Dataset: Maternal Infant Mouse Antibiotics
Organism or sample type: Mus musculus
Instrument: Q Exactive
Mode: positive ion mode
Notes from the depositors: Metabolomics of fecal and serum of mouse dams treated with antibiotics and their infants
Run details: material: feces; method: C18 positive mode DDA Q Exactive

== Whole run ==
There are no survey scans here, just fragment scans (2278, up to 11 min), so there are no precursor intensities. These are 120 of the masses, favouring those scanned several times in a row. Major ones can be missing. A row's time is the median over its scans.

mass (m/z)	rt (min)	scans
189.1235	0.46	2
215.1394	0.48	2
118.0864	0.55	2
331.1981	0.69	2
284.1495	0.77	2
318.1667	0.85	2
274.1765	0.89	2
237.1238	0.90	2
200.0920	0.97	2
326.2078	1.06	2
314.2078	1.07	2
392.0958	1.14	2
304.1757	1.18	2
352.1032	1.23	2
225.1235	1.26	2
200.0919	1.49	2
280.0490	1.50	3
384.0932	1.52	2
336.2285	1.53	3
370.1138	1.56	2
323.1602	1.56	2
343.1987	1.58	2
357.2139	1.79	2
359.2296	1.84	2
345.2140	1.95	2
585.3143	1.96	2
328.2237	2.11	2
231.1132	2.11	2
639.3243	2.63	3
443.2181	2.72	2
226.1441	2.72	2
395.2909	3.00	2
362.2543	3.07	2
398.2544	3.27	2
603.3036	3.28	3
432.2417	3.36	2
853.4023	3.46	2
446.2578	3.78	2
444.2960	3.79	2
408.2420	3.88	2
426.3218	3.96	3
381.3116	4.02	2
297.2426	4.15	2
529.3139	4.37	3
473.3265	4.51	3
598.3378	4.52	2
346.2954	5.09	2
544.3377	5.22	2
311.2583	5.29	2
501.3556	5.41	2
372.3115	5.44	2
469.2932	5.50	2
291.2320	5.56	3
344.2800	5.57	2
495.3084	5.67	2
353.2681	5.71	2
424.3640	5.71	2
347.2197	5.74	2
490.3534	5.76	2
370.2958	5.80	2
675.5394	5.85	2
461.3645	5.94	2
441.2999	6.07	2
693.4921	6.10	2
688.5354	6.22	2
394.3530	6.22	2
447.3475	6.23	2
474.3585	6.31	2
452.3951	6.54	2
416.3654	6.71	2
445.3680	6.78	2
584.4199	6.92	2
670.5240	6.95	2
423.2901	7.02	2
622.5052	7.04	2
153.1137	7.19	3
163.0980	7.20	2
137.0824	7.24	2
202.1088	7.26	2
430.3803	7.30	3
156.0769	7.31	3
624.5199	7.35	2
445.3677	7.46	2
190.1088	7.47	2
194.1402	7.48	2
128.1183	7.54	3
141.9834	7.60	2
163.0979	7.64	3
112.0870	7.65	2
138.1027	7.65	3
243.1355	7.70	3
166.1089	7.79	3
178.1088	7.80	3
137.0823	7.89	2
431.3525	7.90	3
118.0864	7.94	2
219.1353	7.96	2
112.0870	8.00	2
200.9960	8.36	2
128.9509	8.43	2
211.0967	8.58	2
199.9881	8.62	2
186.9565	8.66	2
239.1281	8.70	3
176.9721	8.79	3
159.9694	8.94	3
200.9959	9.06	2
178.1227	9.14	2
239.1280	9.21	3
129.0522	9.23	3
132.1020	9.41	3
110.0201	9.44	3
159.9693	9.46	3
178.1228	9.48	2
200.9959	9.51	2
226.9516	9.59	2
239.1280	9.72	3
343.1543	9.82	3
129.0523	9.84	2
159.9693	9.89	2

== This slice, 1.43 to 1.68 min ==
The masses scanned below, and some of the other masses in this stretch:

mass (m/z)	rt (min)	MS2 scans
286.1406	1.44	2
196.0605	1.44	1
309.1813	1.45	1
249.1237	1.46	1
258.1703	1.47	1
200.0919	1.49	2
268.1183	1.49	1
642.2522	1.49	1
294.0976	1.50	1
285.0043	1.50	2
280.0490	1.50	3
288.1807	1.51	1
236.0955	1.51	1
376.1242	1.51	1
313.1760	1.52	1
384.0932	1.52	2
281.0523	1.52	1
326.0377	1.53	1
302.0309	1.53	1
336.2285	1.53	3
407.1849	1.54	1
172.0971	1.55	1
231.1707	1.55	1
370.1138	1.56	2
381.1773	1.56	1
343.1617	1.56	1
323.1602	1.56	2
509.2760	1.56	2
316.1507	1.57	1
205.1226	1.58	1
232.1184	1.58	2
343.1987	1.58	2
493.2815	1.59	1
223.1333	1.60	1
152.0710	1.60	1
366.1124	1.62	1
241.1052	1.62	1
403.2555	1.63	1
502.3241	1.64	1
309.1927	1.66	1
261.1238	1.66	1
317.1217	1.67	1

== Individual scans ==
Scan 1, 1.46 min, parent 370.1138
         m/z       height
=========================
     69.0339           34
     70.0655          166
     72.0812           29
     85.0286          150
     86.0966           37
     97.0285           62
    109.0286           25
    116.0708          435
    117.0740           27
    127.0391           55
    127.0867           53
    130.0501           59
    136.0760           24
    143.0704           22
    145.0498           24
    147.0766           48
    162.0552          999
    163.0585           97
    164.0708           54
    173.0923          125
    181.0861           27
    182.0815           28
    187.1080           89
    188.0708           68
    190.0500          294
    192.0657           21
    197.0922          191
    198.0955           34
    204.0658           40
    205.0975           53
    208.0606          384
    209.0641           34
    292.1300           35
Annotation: C16H20NO9+; most likely C16H19NO9 as [M+H]+. No structure assigned. Estimated probability 0.97.
Peak formulas, by exact mass:
  208.0606: C10H10NO4+
  190.0500: C10H8NO3+
  188.0708: C11H10NO2+
  164.0708: C9H10NO2+
  162.0552: C9H8NO2+
  130.0501: C5H8NO3+
  127.0391: C6H7O3+
  116.0708: C5H10NO2+
  97.0285: C5H5O2+
  85.0286: C4H5O2+
  70.0655: C4H8N+

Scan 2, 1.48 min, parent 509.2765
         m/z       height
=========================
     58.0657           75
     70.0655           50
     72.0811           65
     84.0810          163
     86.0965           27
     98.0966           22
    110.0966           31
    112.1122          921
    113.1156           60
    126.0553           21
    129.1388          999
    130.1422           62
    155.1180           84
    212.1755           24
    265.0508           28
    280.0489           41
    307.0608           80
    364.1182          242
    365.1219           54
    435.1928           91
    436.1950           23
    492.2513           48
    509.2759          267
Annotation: C28H37N4O5+; most likely C28H36N4O5 as [M+H]+. No structure assigned. This scan alone may not settle the call. Estimated probability 0.90.
Peak formulas, by exact mass:
  509.2759: precursor
  492.2513: C28H34N3O5+ (loss of NH3)
  435.1928: C25H27N2O5+ (loss of C3H10N2)
  364.1182: C21H18NO5+
  307.0608: C18H11O5+
  155.1180: C8H15N2O+
  129.1388: C7H17N2+
  112.1122: C7H14N+
  84.0810: C5H10N+
  72.0811: C4H10N+
  70.0655: C4H8N+
  58.0657: C3H8N+

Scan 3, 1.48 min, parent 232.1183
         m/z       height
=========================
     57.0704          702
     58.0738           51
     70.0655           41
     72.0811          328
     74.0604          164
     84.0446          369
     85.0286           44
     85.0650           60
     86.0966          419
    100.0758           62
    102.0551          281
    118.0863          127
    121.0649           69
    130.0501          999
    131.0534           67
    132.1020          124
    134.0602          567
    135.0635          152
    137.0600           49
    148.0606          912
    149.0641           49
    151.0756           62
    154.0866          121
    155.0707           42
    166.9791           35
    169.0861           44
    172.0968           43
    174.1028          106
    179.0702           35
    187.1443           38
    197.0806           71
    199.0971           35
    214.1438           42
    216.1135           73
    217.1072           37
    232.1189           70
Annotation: C10H18NO5+; most likely C10H17NO5 as [M+H]+. No structure assigned. Estimated probability 0.92. Class: Carboxylic acids and derivatives.
Peak formulas, by exact mass:
  232.1189: precursor
  197.0806: C10H13O4+ (loss of H2O + NH3)
  172.0968: C8H14NO3+ (loss of C2H4O2)
  169.0861: C9H13O3+ (loss of CH5NO2)
  155.0707: C8H11O3+ (loss of C2H7NO2)
  154.0866: C8H12NO2+ (loss of C2H6O3)
  151.0756: C9H11O2+
  148.0606: C5H10NO4+ (loss of C5H8O)
  137.0600: C8H9O2+
  134.0602: C8H8NO+
  132.1020: C6H14NO2+
  130.0501: C5H8NO3+
  121.0649: C8H9O+
  118.0863: C5H12NO2+
  102.0551: C4H8NO2+
  100.0758: C5H10NO+
  86.0966: C5H12N+
  85.0650: C5H9O+
  85.0286: C4H5O2+
  84.0446: C4H6NO+
  74.0604: C3H8NO+
  72.0811: C4H10N+
  70.0655: C4H8N+
  57.0704: C4H9+
Possible structures for C10H17NO5 [M+H]+ (probability):
  CC(C)CC(=O)NC(CCC(=O)O)C(=O)O 0.18
  2-(2-methylbutanoylamino)pentanedioic acid, CCC(C)C(=O)NC(CCC(=O)O)C(=O)O 0.10
  other 0.72

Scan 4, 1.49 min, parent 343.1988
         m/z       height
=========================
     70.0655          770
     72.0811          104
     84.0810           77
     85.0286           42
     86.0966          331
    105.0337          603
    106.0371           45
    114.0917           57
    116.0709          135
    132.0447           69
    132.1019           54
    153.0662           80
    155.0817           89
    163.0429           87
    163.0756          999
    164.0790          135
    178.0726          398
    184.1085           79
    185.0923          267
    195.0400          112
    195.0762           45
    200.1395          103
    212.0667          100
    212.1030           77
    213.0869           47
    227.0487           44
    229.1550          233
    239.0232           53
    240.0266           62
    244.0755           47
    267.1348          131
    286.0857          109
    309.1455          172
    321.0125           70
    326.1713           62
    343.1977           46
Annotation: C15H27N4O5+; most likely C15H26N4O5 as [M+H]+. No structure assigned. This scan alone may not settle the call. Estimated probability 0.84.
Peak formulas, by exact mass:
  343.1977: precursor
  326.1713: C15H24N3O5+ (loss of NH3)
  267.1348: C13H19N2O4+ (loss of C2H8N2O)
  229.1550: C11H21N2O3+
  213.0869: C9H13N2O4+
  212.1030: C9H14N3O3+
  212.0667: C8H10N3O4+
  200.1395: C9H18N3O2+
  195.0762: C9H11N2O3+
  185.0923: C8H13N2O3+
  184.1085: C8H14N3O2+
  163.0756: C10H11O2+
  155.0817: C7H11N2O2+
  153.0662: C7H9N2O2+
  132.1019: C6H14NO2+
  132.0447: C8H6NO+
  116.0709: C5H10NO2+
  114.0917: C6H12NO+
  105.0337: C7H5O+
  86.0966: C5H12N+
  85.0286: C4H5O2+
  84.0810: C5H10N+
  72.0811: C4H10N+
  70.0655: C4H8N+

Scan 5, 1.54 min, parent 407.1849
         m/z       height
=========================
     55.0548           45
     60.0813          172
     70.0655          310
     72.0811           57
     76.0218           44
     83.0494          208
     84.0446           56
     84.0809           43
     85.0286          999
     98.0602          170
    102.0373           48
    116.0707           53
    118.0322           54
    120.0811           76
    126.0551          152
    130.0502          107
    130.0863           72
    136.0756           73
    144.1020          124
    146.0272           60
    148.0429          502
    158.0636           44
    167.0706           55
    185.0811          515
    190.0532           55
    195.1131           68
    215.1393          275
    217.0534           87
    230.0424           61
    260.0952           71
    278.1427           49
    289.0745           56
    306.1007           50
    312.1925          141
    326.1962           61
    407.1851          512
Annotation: Ranked ion formulas (unconfirmed): C17H31N2O7S+, score 0.59. If C17H31N2O7S+: fragments: 326.1962 C17H28NO5+, 306.1007 C12H20NO6S+, 289.0745 C12H17O6S+, 278.1427 C12H24NO4S+, 260.0952 C11H18NO4S+, 217.0534 C9H13O4S+, 215.1393 C10H19N2O3+, 195.1131 C10H15N2O2+, 190.0532 C7H12NO3S+, 185.0811 C9H13O4+, 167.0706 C9H11O3+, 158.0636 C7H12NOS+, 148.0429 C5H10NO2S+, 146.0272 C5H8NO2S+, 144.1020 C7H14NO2+, 136.0756 C8H10NO+, 130.0863 C6H12NO2+, 130.0502 C5H8NO3+, 126.0551 C6H8NO2+, 120.0811 C8H10N+, 118.0322 C4H8NOS+, 116.0707 C5H10NO2+, 102.0373 C4H8NS+, 98.0602 C5H8NO+, 85.0286 C4H5O2+, 84.0809 C5H10N+, 84.0446 C4H6NO+, 83.0494 C5H7O+, 76.0218 C2H6NS+, 72.0811 C4H10N+, 70.0655 C4H8N+, 60.0813 C3H10N+, 55.0548 C4H7+.

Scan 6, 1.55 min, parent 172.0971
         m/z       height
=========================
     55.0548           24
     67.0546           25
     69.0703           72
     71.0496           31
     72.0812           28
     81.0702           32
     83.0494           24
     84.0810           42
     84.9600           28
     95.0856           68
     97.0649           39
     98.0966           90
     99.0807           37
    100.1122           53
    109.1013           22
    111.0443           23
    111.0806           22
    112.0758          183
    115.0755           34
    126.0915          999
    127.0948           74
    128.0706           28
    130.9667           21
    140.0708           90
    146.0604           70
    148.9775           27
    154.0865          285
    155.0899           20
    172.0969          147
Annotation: The ion is C8H14NO3+. Estimated probability 1.00.
Peak formulas, by exact mass:
  172.0969: precursor
  154.0865: C8H12NO2+ (loss of H2O)
  140.0708: C7H10NO2+ (loss of CH4O)
  126.0915: C7H12NO+ (loss of CH2O2)
  112.0758: C6H10NO+ (loss of C2H4O2)
  100.1122: C6H14N+ (loss of C2O3)
  98.0966: C6H12N+ (loss of C2H2O3)
  95.0856: C7H11+ (loss of CH3NO3)
  84.0810: C5H10N+ (loss of C3H4O3)
  69.0703: C5H9+

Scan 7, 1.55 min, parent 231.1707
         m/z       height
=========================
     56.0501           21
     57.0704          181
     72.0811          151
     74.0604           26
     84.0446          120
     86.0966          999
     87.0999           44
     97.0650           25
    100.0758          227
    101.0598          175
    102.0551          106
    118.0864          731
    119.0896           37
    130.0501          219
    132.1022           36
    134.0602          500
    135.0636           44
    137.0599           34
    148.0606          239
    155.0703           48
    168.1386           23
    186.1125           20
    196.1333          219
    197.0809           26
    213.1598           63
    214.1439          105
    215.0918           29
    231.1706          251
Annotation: C11H23N2O3+; most likely C11H22N2O3 as [M+H]+. No structure assigned. Estimated probability 0.94.
Peak formulas, by exact mass:
  231.1706: precursor
  214.1439: C11H20NO3+ (loss of NH3)
  213.1598: C11H21N2O2+ (loss of H2O)
  196.1333: C11H18NO2+ (loss of H2O + NH3)
  130.0501: C5H8NO3+
  118.0864: C5H12NO2+
  102.0551: C4H8NO2+
  101.0598: C5H9O2+
  100.0758: C5H10NO+
  86.0966: C5H12N+
  84.0446: C4H6NO+
  72.0811: C4H10N+
  57.0704: C4H9+

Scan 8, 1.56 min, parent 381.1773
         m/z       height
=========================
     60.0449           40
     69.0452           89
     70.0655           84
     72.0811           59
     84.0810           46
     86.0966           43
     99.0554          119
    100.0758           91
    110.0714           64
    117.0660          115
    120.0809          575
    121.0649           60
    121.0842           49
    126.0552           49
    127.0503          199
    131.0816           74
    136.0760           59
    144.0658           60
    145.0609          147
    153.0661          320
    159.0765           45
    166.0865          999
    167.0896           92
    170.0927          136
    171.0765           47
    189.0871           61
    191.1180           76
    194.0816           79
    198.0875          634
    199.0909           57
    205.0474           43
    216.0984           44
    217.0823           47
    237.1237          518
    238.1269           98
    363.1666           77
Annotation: C17H25N4O6+; most likely C17H24N4O6 as [M+H]+. No structure assigned. Estimated probability 0.98.
Peak formulas, by exact mass:
  363.1666: C17H23N4O5+ (loss of H2O)
  237.1237: C12H17N2O3+
  217.0823: C8H13N2O5+
  216.0984: C8H14N3O4+
  198.0875: C8H12N3O3+
  194.0816: C10H12NO3+
  191.1180: C11H15N2O+
  189.0871: C7H13N2O4+
  171.0765: C7H11N2O3+
  170.0927: C7H12N3O2+
  166.0865: C9H12NO2+
  159.0765: C6H11N2O3+
  153.0661: C7H9N2O2+
  145.0609: C5H9N2O3+
  144.0658: C6H10NO3+
  136.0760: C8H10NO+
  131.0816: C5H11N2O2+
  127.0503: C5H7N2O2+
  126.0552: C6H8NO2+
  121.0649: C8H9O+
  120.0809: C8H10N+
  117.0660: C4H9N2O2+
  110.0714: C5H8N3+
  100.0758: C5H10NO+
  99.0554: C4H7N2O+
  86.0966: C5H12N+
  84.0810: C5H10N+
  72.0811: C4H10N+
  70.0655: C4H8N+
  69.0452: C3H5N2+
Possible structures for C17H24N4O6 [M+H]+ (probability):
  CC(NC(=O)C(CO)NC(=O)CN)C(=O)NC(Cc1ccccc1)C(=O)O (in silico) 0.22
  other 0.78

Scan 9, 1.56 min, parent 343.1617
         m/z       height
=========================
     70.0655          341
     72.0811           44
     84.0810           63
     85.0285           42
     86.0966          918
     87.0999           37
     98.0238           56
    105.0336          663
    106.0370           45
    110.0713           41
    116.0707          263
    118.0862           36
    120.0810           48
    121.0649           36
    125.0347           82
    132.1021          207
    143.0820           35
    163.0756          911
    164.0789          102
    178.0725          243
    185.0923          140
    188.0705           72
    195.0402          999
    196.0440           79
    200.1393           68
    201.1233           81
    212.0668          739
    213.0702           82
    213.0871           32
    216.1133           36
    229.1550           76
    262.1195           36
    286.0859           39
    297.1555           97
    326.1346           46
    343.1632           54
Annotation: C14H23N4O6+; most likely C14H22N4O6 as [M+H]+. No structure assigned. Estimated probability 0.95.
Peak formulas, by exact mass:
  343.1632: precursor
  326.1346: C14H20N3O6+ (loss of NH3)
  297.1555: C13H21N4O4+ (loss of CH2O2)
  229.1550: C11H21N2O3+
  212.0668: C8H10N3O4+
  201.1233: C9H17N2O3+
  200.1393: C9H18N3O2+
  195.0402: C8H7N2O4+
  188.0705: C11H10NO2+
  185.0923: C8H13N2O3+
  163.0756: C10H11O2+
  132.1021: C6H14NO2+
  125.0347: C5H5N2O2+
  120.0810: C8H10N+
  116.0707: C5H10NO2+
  110.0713: C5H8N3+
  105.0336: C7H5O+
  98.0238: C4H4NO2+
  86.0966: C5H12N+
  85.0285: C4H5O2+
  84.0810: C5H10N+
  72.0811: C4H10N+
  70.0655: C4H8N+

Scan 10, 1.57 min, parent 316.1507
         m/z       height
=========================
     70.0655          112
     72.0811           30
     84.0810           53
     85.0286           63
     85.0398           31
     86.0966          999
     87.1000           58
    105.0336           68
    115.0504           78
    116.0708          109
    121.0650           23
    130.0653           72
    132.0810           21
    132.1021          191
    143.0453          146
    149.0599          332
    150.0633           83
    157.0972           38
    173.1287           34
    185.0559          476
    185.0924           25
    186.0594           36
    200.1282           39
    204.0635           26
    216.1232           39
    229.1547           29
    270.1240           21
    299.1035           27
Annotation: C13H22N3O6+; most likely C13H21N3O6 as [M+H]+. No structure assigned. Estimated probability 0.93. Class: Carboxylic acids and derivatives.
Peak formulas, by exact mass:
  185.0559: C7H9N2O4+
  149.0599: C9H9O2+
  143.0453: C5H7N2O3+
  132.1021: C6H14NO2+
  130.0653: C9H8N+
  116.0708: C5H10NO2+
  115.0504: C4H7N2O2+
  105.0336: C7H5O+
  86.0966: C5H12N+
  85.0286: C4H5O2+
  84.0810: C5H10N+
  70.0655: C4H8N+

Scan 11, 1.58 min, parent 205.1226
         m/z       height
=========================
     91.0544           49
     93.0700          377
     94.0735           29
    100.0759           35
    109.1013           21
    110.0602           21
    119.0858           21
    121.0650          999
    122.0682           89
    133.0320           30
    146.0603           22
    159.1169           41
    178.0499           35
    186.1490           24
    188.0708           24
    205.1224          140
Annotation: The ion is C13H17O2+. Estimated probability 0.99.
Peak formulas, by exact mass:
  205.1224: precursor
  159.1169: C12H15+ (loss of CH2O2)
  121.0650: C8H9O+ (loss of C5H8O)
  93.0700: C7H9+
  91.0544: C7H7+

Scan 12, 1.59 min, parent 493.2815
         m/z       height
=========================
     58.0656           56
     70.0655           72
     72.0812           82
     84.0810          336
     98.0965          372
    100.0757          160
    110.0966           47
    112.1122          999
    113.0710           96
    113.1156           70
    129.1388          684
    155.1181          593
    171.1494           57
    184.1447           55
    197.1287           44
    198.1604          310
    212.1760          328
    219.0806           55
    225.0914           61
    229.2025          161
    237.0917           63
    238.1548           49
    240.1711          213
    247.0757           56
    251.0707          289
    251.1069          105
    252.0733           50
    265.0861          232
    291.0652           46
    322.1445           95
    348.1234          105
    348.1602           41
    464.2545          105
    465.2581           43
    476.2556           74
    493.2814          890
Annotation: [M+H]+ of C28H36N4O4; a weak lead is O=C1C2c3cc(ccc3OC2c2ccc(O)cc2)C2CC(O)=NCCCN1CCCCNCCCN2 or something close to it. Estimated probability 0.52. Class: 2-arylbenzofuran flavonoids.
Peak formulas, by exact mass:
  493.2814: precursor
  476.2556: C28H34N3O4+ (loss of NH3)
  464.2545: C27H34N3O4+ (loss of CH3N)
  348.1602: C22H22NO3+
  348.1234: C21H18NO4+
  322.1445: C20H20NO3+
  291.0652: C18H11O4+
  265.0861: C17H13O3+
  251.1069: C17H15O2+
  251.0707: C16H11O3+
  247.0757: C17H11O2+
  240.1711: C12H22N3O2+
  238.1548: C12H20N3O2+
  237.0917: C16H13O2+
  229.2025: C11H25N4O+
  225.0914: C15H13O2+
  219.0806: C16H11O+
  212.1760: C11H22N3O+
  198.1604: C10H20N3O+
  197.1287: C10H17N2O2+
  184.1447: C9H18N3O+
  171.1494: C9H19N2O+
  155.1181: C8H15N2O+
  129.1388: C7H17N2+
  113.0710: C5H9N2O+
  112.1122: C7H14N+
  110.0966: C7H12N+
  100.0757: C5H10NO+
  98.0965: C6H12N+
  84.0810: C5H10N+
  72.0812: C4H10N+
  70.0655: C4H8N+
  58.0656: C3H8N+
Possible structures for C28H36N4O4 [M+H]+ (probability):
  O=C1C2c3cc(ccc3OC2c2ccc(O)cc2)C2CC(O)=NCCCN1CCCCNCCCN2 0.36
  O=C1CC2NCCCNCCCCN(CCCN1)C(=O)C1c3c(cccc32)OC1c1ccc(O)cc1 0.12
  O=C1CC2NCCCNCCCCN(CCCN1)C(=O)C=Cc1ccc(O)c(c1)Oc1ccc2cc1 0.09
  O=C1CC2NCCCCNCCCN(CCCN1)C(=O)C1c3cc2ccc3OC1c1ccc(O)cc1 0.06
  other 0.37

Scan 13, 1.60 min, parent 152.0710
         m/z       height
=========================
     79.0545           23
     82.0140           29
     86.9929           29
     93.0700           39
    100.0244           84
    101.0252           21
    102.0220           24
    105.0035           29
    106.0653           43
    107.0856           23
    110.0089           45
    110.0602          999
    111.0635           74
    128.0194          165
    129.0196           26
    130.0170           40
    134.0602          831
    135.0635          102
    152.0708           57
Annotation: C8H10NO2+; most likely C8H9NO2 as [M+H]+. No structure assigned. Estimated probability 0.98.
Peak formulas, by exact mass:
  152.0708: precursor
  134.0602: C8H8NO+ (loss of H2O)
  110.0602: C6H8NO+ (loss of C2H2O)
  106.0653: C7H8N+ (loss of CH2O2)
Possible structures for C8H9NO2 [M+H]+ (probability):
  Acetaminophen, CC(=O)Nc1ccc(O)cc1 0.15
  2-Acetamidophenol, CC(=O)Nc1ccccc1O 0.07
  1-(2-amino-3-hydroxyphenyl)ethanone, CC(=O)c1cccc(O)c1N 0.06
  1-(2-Amino-5-hydroxyphenyl)ethanone, CC(=O)c1cc(O)ccc1N 0.04
  1-(5-amino-2-hydroxyphenyl)ethanone, CC(=O)c1cc(N)ccc1O 0.04
  other 0.64

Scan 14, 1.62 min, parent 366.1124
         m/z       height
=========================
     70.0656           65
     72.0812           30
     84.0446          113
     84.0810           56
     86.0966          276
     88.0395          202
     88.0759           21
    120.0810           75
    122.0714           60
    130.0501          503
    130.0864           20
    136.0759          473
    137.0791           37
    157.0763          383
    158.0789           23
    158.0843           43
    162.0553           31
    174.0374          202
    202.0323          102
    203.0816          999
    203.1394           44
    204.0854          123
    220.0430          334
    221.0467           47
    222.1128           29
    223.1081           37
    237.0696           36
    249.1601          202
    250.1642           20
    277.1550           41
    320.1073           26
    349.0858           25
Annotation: Tentative composition C16H20N3O5S+. Estimated probability 0.66.
Peak formulas, by exact mass:
  220.0430: C11H10NO2S+
  203.0816: C11H11N2O2+
  202.0323: C11H8NOS+
  174.0374: C10H8NS+
  157.0763: C10H9N2+
  136.0759: C8H10NO+
  130.0501: C5H8NO3+
  122.0714: C6H8N3+
  120.0810: C8H10N+
  88.0395: C3H6NO2+
  86.0966: C5H12N+
  84.0810: C5H10N+
  84.0446: C4H6NO+
  70.0656: C4H8N+
Possible structures for C16H19N3O5S [M+H]+ (probability):
  CC(=O)NC(CSC(c1c[nH]c2ccccc12)C(N)C(=O)O)C(=O)O (in silico) 0.17
  other 0.83

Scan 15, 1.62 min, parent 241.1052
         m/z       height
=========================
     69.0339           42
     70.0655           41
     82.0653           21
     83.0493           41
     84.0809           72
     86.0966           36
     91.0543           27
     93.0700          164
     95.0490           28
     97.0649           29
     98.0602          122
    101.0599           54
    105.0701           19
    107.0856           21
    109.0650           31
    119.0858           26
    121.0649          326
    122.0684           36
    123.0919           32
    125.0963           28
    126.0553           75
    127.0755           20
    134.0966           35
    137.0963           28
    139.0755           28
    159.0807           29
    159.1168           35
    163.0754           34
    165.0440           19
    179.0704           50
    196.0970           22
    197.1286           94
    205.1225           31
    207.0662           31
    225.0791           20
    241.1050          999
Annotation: Small ions: 139.0755 C8H11O2+, 134.0966 C9H12N+, 127.0755 C7H11O2+, 125.0963 C8H13O+, 123.0919 C7H11N2+, 121.0649 C8H9O+, 107.0856 C8H11+, 105.0701 C8H9+, 101.0599 C5H9O2+, 98.0602 C5H8NO+, 97.0649 C6H9O+, 95.0490 C6H7O+, 93.0700 C7H9+, 91.0543 C7H7+, 86.0966 C5H12N+, 84.0809 C5H10N+, 83.0493 C5H7O+, 82.0653 C5H8N+, 70.0655 C4H8N+, 69.0339 C4H5O+. Commonly read as 84.0809 (lysine or pipecolate immonium), though other structures fit.

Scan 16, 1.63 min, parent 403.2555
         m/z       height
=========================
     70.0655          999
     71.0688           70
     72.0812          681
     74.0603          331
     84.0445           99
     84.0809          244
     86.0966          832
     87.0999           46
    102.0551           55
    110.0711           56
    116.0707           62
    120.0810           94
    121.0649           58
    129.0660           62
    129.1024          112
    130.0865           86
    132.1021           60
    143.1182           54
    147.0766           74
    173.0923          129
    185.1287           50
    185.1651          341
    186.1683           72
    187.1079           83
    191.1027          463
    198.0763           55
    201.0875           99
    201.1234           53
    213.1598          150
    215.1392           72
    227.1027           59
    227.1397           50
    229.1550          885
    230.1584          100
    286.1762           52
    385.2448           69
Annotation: C18H35N4O6+; most likely C18H34N4O6 as [M+H]+. No structure assigned. Estimated probability 0.91.
Peak formulas, by exact mass:
  385.2448: C18H33N4O5+ (loss of H2O)
  286.1762: C13H24N3O4+
  229.1550: C11H21N2O3+
  227.1397: C11H19N2O3+
  227.1027: C10H15N2O4+
  215.1392: C10H19N2O3+
  213.1598: C11H21N2O2+
  201.1234: C9H17N2O3+
  201.0875: C8H13N2O4+
  198.0763: C9H12NO4+
  191.1027: C7H15N2O4+
  187.1079: C8H15N2O3+
  185.1651: C10H21N2O+
  185.1287: C9H17N2O2+
  173.0923: C7H13N2O3+
  147.0766: C5H11N2O3+
  143.1182: C7H15N2O+
  132.1021: C6H14NO2+
  130.0865: C6H12NO2+
  129.1024: C6H13N2O+
  129.0660: C5H9N2O2+
  121.0649: C8H9O+
  120.0810: C8H10N+
  116.0707: C5H10NO2+
  110.0711: C5H8N3+
  102.0551: C4H8NO2+
  86.0966: C5H12N+
  84.0809: C5H10N+
  84.0445: C4H6NO+
  74.0603: C3H8NO+
  72.0812: C4H10N+
  70.0655: C4H8N+

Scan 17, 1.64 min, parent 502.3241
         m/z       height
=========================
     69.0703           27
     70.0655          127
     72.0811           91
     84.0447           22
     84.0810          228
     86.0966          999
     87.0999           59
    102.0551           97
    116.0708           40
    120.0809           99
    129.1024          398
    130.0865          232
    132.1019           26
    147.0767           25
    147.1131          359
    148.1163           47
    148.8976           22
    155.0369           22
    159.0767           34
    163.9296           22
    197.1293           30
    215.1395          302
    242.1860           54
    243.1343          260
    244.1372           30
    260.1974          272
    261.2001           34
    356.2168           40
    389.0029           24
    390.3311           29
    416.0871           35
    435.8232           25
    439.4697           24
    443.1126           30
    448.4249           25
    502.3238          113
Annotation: C23H44N5O7+; most likely C23H43N5O7 as [M+H]+. No structure assigned. Estimated probability 0.98. Class: Polypeptides.
Peak formulas, by exact mass:
  502.3238: precursor
  260.1974: C12H26N3O3+
  243.1343: C11H19N2O4+
  242.1860: C12H24N3O2+
  215.1395: C10H19N2O3+
  147.1131: C6H15N2O2+
  130.0865: C6H12NO2+
  129.1024: C6H13N2O+
  120.0809: C8H10N+
  102.0551: C4H8NO2+
  86.0966: C5H12N+
  84.0810: C5H10N+
  72.0811: C4H10N+
  70.0655: C4H8N+

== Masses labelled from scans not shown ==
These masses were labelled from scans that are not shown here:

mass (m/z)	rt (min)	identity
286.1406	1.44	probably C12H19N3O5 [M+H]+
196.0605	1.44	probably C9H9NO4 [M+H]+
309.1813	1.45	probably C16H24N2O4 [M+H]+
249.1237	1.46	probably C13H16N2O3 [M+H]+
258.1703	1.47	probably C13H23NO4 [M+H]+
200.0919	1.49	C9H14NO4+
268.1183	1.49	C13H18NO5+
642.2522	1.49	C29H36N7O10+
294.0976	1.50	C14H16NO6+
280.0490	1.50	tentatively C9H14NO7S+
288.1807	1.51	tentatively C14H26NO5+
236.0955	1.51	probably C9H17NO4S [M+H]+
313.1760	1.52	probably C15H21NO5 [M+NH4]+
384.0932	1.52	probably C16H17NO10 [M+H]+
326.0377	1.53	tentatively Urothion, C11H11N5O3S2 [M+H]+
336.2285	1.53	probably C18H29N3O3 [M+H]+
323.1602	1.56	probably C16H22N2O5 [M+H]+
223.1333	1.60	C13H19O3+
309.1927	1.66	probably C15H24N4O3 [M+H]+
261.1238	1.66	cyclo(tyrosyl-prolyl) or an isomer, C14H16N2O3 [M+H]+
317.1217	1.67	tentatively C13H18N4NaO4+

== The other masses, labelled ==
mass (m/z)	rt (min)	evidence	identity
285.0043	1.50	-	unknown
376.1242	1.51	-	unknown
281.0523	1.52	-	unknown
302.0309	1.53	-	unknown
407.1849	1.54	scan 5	unknown
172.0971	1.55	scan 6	C8H14NO3+
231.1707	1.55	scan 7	probably C11H22N2O3 [M+H]+
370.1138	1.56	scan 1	probably C16H19NO9 [M+H]+
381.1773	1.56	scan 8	probably C17H24N4O6 [M+H]+
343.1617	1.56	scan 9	probably C14H22N4O6 [M+H]+
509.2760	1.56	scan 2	probably C28H36N4O5 [M+H]+
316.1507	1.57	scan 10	probably C13H21N3O6 [M+H]+
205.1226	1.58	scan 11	C13H17O2+
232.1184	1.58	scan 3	probably C10H17NO5 [M+H]+
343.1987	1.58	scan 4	probably C15H26N4O5 [M+H]+
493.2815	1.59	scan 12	tentatively O=C1C2c3cc(ccc3OC2c2ccc(O)cc2)C2CC(O)=NCCCN1CCCCNCCCN2 or an isomer, C28H36N4O4 [M+H]+
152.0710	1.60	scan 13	probably C8H9NO2 [M+H]+
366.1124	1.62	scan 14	tentatively C16H20N3O5S+
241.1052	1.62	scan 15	unknown
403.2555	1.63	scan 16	probably C18H34N4O6 [M+H]+
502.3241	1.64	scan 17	probably C23H43N5O7 [M+H]+